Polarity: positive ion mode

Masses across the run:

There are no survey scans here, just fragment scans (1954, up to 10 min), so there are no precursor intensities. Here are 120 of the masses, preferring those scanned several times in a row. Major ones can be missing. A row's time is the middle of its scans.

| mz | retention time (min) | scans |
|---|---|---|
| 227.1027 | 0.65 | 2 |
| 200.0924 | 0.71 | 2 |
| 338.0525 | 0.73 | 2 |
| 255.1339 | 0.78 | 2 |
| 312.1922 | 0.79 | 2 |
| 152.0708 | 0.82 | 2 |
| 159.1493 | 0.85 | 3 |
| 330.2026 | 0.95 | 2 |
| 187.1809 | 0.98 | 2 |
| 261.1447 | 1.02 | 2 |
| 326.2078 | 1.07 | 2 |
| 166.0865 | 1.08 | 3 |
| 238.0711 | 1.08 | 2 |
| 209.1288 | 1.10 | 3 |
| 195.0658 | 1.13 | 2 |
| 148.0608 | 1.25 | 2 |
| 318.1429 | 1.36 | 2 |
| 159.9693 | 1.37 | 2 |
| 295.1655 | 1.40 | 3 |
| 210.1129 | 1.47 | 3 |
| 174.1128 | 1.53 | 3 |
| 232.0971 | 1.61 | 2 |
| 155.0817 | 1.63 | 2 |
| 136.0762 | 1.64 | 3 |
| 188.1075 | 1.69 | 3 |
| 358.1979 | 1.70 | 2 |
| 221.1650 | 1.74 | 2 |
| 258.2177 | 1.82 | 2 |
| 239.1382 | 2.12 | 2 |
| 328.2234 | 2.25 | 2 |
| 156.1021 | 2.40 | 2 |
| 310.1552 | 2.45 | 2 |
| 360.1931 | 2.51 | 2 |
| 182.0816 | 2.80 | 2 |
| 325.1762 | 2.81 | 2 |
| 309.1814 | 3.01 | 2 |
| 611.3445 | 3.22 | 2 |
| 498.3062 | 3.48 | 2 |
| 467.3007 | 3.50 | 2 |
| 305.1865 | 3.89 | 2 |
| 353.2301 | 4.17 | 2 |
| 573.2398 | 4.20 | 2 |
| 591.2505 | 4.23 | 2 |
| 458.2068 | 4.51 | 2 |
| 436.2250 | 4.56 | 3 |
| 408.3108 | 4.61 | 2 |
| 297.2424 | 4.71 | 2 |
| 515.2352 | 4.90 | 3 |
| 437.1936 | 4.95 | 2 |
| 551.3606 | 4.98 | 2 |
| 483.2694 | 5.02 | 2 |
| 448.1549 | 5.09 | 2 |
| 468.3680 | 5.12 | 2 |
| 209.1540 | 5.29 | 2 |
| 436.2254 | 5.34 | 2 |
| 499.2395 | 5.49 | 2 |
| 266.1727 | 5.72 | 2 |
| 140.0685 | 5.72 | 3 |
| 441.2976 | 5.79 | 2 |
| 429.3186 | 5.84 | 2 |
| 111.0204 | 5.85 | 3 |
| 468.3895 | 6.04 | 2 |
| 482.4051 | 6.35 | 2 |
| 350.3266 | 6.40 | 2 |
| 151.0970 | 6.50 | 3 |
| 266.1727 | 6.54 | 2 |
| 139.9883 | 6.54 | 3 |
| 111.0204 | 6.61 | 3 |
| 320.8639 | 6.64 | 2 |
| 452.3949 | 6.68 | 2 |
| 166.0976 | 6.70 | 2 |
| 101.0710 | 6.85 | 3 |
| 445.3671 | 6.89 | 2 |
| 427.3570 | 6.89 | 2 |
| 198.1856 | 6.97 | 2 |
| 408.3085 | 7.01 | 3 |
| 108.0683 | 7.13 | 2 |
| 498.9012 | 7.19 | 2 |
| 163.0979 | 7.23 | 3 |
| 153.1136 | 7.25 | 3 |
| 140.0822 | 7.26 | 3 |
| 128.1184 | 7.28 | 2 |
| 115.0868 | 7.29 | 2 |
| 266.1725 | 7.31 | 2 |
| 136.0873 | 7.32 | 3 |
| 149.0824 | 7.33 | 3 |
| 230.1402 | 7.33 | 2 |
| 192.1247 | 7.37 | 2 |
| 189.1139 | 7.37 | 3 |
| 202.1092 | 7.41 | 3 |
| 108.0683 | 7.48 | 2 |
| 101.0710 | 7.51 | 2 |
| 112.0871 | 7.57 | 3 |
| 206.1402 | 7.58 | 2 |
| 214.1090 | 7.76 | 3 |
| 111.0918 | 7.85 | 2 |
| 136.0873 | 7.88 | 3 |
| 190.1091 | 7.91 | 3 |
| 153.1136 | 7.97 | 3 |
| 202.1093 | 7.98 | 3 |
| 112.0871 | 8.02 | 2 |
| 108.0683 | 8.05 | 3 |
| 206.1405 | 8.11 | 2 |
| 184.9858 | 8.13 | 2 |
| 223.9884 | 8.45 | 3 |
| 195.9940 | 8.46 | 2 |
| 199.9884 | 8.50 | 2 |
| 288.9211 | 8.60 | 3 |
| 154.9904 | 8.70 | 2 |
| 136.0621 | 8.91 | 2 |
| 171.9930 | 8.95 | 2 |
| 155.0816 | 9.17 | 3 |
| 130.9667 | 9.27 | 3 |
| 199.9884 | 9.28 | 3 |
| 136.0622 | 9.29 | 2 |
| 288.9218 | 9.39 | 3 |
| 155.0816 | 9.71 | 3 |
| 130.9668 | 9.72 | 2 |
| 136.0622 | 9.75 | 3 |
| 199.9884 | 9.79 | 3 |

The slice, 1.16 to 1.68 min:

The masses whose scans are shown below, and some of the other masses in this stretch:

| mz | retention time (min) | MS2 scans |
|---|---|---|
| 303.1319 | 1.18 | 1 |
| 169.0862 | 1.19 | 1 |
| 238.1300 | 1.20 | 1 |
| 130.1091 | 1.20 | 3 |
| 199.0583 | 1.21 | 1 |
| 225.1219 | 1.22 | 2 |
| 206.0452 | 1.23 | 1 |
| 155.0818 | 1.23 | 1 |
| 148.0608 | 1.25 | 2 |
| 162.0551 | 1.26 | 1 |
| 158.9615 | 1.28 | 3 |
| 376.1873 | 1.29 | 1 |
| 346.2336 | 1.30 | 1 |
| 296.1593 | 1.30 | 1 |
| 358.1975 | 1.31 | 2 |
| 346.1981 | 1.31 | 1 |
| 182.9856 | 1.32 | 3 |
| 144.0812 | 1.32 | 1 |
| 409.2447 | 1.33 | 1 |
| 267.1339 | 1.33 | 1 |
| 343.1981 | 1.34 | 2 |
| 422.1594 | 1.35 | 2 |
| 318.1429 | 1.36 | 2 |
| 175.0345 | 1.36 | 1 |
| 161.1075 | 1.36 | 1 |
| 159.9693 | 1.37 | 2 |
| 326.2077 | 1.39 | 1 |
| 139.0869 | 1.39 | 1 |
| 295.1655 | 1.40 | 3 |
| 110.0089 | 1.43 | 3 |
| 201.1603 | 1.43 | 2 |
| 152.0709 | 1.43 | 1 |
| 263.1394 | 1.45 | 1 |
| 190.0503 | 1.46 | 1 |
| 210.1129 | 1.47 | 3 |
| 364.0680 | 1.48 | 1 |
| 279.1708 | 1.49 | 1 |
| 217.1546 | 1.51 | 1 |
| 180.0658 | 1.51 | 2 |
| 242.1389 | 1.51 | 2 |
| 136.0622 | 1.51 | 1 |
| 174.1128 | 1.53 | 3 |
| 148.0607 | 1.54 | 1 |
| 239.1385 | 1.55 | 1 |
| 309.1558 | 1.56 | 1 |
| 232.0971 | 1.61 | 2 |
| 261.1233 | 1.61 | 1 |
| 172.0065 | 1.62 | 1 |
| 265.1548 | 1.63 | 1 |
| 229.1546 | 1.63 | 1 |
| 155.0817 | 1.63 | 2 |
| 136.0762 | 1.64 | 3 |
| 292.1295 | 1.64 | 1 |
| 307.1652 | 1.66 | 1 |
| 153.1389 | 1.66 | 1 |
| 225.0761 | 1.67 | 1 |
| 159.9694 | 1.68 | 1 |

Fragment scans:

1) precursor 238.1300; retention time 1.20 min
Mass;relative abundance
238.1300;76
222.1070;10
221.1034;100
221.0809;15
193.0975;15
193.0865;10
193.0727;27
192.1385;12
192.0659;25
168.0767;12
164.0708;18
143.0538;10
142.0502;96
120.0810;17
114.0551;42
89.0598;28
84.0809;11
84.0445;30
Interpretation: Losses from the precursor: NH3 to 221.1034, C2H7N to 193.0727. Best ion formula, uncertain: C10H16N5O2+. (p = 0.55)

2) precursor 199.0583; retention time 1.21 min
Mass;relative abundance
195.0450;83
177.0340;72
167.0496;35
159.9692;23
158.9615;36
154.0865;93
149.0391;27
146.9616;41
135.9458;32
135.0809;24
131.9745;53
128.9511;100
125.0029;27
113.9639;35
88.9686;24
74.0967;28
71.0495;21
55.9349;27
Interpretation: Small ions: 71.0495 C4H7O+.

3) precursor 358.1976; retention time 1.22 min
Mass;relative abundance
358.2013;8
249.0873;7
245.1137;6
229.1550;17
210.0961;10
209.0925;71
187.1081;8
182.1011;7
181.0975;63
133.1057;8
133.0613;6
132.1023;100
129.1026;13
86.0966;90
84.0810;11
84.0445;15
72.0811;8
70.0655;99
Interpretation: Ion C16H28N3O6+, likely [M+H]+ of C16H27N3O6; structure open. (p = 0.97).
Possible structures for C16H27N3O6 [M+H]+ (probability): 12% Pro-Glu-Ile, CCC(C)C(NC(=O)C(CCC(=O)O)NC(=O)C1CCCN1)C(=O)O | 3% Glu-Ile-Pro, CCC(C)C(NC(=O)C(N)CCC(=O)O)C(=O)N1CCCC1C(=O)O | 85% other

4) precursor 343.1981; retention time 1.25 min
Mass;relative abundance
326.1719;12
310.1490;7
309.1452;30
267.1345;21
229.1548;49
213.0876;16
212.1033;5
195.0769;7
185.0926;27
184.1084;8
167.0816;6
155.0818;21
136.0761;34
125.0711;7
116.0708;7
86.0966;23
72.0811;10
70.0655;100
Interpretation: Ion C15H27N4O5+, likely [M+H]+ of C15H26N4O5; structure open. (p = 0.96)

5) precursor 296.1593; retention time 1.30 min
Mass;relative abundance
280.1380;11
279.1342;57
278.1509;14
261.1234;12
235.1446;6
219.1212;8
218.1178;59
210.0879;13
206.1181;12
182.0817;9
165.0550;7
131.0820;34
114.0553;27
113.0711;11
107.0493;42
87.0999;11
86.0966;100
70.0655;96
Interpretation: The ion is C14H22N3O4+. (p = 0.98)

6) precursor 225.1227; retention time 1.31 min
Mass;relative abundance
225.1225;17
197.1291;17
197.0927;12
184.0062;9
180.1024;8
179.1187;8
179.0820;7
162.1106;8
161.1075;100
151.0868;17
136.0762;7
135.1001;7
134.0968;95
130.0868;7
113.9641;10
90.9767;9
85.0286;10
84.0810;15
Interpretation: The ion is C11H17N2O3+. (p = 0.97)

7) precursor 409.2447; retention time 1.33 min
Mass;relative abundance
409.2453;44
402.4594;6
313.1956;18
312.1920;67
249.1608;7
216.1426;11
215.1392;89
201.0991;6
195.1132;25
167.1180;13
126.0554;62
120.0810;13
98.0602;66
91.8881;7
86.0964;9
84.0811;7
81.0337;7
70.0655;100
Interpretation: Ion C20H33N4O5+, likely [M+H]+ of C20H32N4O5; structure open. (p = 0.99).
Possible structures for C20H32N4O5 [M+H]+ (probability): 22% CC(C)C(NC(=O)C1CCCN1C(=O)C1CCCN1C(=O)C1CCCN1)C(=O)O (in silico) | 78% other

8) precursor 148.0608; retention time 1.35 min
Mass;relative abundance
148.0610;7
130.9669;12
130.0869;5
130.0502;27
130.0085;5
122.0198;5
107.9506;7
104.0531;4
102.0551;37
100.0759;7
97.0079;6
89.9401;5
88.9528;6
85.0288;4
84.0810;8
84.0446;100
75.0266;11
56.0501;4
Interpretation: glutamic acid, NC(CCC(=O)O)C(=O)O; C5H9NO4, [M+H]+. No standard was run. (p = 0.92).
Possible structures for C5H9NO4 [M+H]+ (probability): 92% glutamic acid, NC(CCC(=O)O)C(=O)O | 8% other

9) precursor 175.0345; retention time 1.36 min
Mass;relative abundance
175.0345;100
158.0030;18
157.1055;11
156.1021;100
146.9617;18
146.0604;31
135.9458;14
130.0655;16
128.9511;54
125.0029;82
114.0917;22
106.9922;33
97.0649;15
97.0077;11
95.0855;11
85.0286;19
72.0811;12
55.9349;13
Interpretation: No annotation.

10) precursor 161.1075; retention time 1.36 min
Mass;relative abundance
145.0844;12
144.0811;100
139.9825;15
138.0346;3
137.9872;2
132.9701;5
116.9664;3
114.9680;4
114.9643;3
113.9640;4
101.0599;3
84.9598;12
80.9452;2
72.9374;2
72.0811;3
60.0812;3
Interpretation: Ion C10H13N2+, likely [M+H]+ of C10H12N2; structure open. (p = 0.97).
Possible structures for C10H12N2 [M+H]+ (probability): 19% Tryptamine, NCCc1c[nH]c2ccccc12 | 3% 1-(1H-indol-3-yl)ethanamine, CC(N)c1c[nH]c2ccccc12 | 78% other

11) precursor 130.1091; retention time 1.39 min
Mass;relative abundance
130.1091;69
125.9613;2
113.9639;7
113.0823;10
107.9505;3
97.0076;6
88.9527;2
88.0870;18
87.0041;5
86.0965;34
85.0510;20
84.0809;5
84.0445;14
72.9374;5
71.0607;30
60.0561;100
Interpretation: Ion C4H12N5+, likely [M+H]+ of C4H11N5; structure open. (p = 0.98)

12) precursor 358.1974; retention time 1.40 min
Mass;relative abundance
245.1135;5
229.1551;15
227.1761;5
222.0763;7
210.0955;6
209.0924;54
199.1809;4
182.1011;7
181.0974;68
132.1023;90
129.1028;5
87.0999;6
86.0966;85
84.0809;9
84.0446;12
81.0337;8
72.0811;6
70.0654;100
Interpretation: Ion C16H28N3O6+, likely [M+H]+ of C16H27N3O6; structure open. (p = 0.96). Class: Carboxylic acids and derivatives.
Possible structures for C16H27N3O6 [M+H]+ (probability): 12% Pro-Glu-Ile, CCC(C)C(NC(=O)C(CCC(=O)O)NC(=O)C1CCCN1)C(=O)O | 3% Glu-Ile-Pro, CCC(C)C(NC(=O)C(N)CCC(=O)O)C(=O)N1CCCC1C(=O)O | 85% other

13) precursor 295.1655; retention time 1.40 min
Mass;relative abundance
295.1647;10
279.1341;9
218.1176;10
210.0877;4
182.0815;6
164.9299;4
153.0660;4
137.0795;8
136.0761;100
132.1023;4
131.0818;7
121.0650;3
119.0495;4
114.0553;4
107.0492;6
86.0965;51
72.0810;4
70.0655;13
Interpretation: [M+H]+ of C15H22N2O4: H-Leu-Tyr-OH, CC(C)CC(N)C(=O)NC(Cc1ccc(O)cc1)C(=O)O, or an isomer much like it. (p = 0.92).
Possible structures for C15H22N2O4 [M+H]+ (probability): 22% H-Leu-Tyr-OH, CC(C)CC(N)C(=O)NC(Cc1ccc(O)cc1)C(=O)O | 7% Ile-Tyr, CCC(C)C(N)C(=O)NC(Cc1ccc(O)cc1)C(=O)O | 71% other

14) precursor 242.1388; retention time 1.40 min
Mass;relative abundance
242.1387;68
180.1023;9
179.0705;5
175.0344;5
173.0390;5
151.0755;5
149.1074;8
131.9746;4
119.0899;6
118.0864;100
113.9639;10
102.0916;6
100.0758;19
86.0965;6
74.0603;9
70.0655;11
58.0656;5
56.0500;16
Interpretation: Tentatively 3-[2-(2-methoxyphenoxy)ethylamino]propane-1,2-diol, COc1ccccc1OCCNCC(O)CO (C12H19NO4, [M+H]+). (p = 0.61).
Possible structures for C12H19NO4 [M+H]+ (probability): 61% 3-[2-(2-methoxyphenoxy)ethylamino]propane-1,2-diol, COc1ccccc1OCCNCC(O)CO | 39% other

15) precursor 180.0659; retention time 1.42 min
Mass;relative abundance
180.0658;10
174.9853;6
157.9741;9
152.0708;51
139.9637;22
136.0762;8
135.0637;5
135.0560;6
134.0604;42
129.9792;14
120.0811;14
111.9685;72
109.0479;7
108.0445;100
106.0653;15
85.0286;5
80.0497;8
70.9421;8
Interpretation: The ion is C9H10NO3+. (p = 0.98).
Possible structures (probability): 9% 2-[2-formyl-5-(hydroxymethyl)pyrrol-1-yl]propanoic acid, CC(C(=O)O)n1c(C=O)ccc1CO as [M+H-H2O]+ (in silico) | 8% CC1C(=O)OCc2ccc(C=O)n21 as [M+H]+ | 83% other

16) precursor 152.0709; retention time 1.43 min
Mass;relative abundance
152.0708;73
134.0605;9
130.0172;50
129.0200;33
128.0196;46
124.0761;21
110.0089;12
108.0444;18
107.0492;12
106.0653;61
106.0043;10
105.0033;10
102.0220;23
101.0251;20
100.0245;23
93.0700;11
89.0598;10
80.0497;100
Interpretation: The ion is C8H10NO2+. May be an in-source fragment. (p = 0.98)

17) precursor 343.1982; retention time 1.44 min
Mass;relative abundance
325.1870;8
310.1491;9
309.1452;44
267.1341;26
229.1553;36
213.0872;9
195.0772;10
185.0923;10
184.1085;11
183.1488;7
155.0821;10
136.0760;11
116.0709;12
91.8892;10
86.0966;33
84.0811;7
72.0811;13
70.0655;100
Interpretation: Ion C15H27N4O5+, likely [M+H]+ of C15H26N4O5; structure open. (p = 0.95)

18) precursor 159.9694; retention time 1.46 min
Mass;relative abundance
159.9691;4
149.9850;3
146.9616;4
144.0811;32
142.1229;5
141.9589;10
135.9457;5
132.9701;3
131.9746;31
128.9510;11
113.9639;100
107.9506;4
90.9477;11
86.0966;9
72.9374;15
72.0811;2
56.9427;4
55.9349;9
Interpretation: Reads as inorganic or metal-containing ion. (p = 0.80)

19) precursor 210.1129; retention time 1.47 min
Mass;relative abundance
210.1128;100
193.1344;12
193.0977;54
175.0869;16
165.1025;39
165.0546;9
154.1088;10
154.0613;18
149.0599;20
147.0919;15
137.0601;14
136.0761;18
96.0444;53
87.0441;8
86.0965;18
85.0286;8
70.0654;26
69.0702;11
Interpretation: Losses from the precursor: C2H7N to 165.0546. Best ion formula, uncertain: C11H16NO3+. (p = 0.55)

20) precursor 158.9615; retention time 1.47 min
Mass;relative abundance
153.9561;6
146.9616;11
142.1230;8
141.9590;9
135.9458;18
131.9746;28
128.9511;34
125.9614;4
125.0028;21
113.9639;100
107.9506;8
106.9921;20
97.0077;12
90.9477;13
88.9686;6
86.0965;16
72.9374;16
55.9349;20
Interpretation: Reads as salt cluster ion. (p = 0.80)

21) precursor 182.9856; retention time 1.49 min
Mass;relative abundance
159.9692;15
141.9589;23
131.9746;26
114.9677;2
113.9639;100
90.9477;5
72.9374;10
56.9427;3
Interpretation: Reads as inorganic or metal-containing ion. (p = 0.80)

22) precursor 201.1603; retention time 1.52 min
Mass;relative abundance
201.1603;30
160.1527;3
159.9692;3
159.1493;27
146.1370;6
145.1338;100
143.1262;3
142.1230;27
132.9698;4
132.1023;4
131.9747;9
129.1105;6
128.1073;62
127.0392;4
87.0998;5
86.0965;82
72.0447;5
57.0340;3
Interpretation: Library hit: CCC(=O)NCCCCCNC(C)=O; C10H20N2O2; [M+H]+. Regioisomers cannot be ruled out by MS2.

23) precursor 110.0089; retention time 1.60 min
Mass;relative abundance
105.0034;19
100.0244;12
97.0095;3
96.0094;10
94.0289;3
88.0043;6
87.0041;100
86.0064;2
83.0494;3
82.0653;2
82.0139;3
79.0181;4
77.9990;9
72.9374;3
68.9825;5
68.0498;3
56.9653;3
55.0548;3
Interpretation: Likely magnesium adduct ion: MgC3H4NO2+. (p = 0.94)

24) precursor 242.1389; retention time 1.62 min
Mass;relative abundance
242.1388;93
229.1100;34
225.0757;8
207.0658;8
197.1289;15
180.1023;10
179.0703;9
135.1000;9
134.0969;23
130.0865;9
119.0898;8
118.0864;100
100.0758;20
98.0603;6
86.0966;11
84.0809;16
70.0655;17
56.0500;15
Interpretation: Best ion formula, uncertain: C12H20NO4+. (p = 0.80).
Possible structures for C12H19NO4 [M+H]+ (probability): 22% 3-[2-(2-methoxyphenoxy)ethylamino]propane-1,2-diol, COc1ccccc1OCCNCC(O)CO | 3% 3-[2-(4-methoxyphenoxy)ethylamino]propane-1,2-diol, COc1ccc(OCCNCC(O)CO)cc1 | 75% other

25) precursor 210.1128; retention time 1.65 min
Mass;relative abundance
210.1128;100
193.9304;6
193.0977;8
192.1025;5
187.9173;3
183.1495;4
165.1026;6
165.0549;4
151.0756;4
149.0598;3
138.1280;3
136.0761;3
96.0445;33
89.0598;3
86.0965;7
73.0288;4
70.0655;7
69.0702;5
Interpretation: Best ion formula, uncertain: C11H16NO3+. (p = 0.82)

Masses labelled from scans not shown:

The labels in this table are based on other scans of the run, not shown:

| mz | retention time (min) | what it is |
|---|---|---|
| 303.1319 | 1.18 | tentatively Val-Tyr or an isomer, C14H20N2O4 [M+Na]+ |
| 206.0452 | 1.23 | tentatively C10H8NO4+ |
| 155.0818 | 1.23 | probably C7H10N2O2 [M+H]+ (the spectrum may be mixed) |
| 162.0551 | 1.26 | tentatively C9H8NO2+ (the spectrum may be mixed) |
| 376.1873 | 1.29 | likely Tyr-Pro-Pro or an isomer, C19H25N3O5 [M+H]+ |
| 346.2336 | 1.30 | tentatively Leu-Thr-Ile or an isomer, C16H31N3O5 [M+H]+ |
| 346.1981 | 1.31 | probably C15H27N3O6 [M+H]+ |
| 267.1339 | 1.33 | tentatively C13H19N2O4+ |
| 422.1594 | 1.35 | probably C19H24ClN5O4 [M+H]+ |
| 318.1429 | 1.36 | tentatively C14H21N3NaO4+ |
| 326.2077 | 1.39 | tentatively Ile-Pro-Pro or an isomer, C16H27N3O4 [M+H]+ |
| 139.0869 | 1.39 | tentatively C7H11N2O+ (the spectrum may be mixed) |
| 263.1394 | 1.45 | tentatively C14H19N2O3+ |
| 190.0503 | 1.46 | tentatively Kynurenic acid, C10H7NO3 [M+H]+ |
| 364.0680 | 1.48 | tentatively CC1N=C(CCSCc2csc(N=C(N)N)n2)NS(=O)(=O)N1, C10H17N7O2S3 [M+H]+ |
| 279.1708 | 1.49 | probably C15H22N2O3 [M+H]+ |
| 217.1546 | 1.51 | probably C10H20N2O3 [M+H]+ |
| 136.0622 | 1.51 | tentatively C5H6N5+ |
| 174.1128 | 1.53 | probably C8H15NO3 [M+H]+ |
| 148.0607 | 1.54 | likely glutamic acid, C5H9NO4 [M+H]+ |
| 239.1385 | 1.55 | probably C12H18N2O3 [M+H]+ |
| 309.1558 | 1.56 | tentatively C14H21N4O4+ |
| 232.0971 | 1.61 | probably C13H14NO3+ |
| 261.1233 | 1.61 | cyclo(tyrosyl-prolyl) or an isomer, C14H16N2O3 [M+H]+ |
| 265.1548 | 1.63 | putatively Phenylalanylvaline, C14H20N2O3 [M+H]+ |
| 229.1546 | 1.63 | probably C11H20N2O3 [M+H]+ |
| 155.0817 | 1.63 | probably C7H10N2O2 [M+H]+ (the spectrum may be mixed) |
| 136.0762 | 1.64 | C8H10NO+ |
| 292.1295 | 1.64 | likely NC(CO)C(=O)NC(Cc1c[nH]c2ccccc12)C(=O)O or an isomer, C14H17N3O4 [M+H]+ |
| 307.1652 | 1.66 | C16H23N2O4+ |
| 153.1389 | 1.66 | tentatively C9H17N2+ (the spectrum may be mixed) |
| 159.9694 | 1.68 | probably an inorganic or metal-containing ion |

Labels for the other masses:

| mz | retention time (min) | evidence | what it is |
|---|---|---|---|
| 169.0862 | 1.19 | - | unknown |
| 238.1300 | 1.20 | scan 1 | tentatively C10H16N5O2+ |
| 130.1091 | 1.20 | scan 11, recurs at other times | probably C4H11N5 [M+H]+ (perhaps background, or a peak's tail) |
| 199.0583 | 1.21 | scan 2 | unknown |
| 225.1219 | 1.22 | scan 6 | C11H17N2O3+ |
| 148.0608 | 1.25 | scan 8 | glutamic acid, C5H9NO4 [M+H]+ |
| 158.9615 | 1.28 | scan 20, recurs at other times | probably a salt cluster ion (perhaps background, or a peak's tail) |
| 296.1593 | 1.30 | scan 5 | C14H22N3O4+ |
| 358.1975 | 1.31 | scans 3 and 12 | probably C16H27N3O6 [M+H]+ |
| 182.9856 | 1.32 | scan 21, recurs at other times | probably an inorganic or metal-containing ion (perhaps background, or a peak's tail) |
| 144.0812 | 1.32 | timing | probably [M+H-NH3]+ of the molecule that gives 161.1075 (C10H12N2) |
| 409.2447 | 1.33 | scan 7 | probably C20H32N4O5 [M+H]+ |
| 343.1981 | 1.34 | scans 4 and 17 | probably C15H26N4O5 [M+H]+ |
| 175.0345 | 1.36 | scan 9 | unknown |
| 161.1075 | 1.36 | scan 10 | probably C10H12N2 [M+H]+ |
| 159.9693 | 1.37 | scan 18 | probably an inorganic or metal-containing ion |
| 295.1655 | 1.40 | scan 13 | H-Leu-Tyr-OH or an isomer, C15H22N2O4 [M+H]+ |
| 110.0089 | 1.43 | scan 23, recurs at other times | probably a magnesium adduct ion (perhaps background, or a peak's tail) |
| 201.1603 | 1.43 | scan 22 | putatively CCC(=O)NCCCCCNC(C)=O, C10H20N2O2 [M+H]+ |
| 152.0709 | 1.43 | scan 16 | C8H10NO2+ |
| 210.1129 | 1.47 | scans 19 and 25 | tentatively C11H16NO3+ |
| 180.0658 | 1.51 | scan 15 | C9H10NO3+ |
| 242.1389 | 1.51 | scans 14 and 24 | tentatively 3-[2-(2-methoxyphenoxy)ethylamino]propane-1,2-diol, C12H19NO4 [M+H]+ |
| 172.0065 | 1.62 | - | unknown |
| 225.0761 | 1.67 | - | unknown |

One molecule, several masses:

- At 1.36 min, 2 masses probably come from one molecule, C10H12N2: 161.1075 [M+H]+ and 144.0812 [M+H-NH3]+.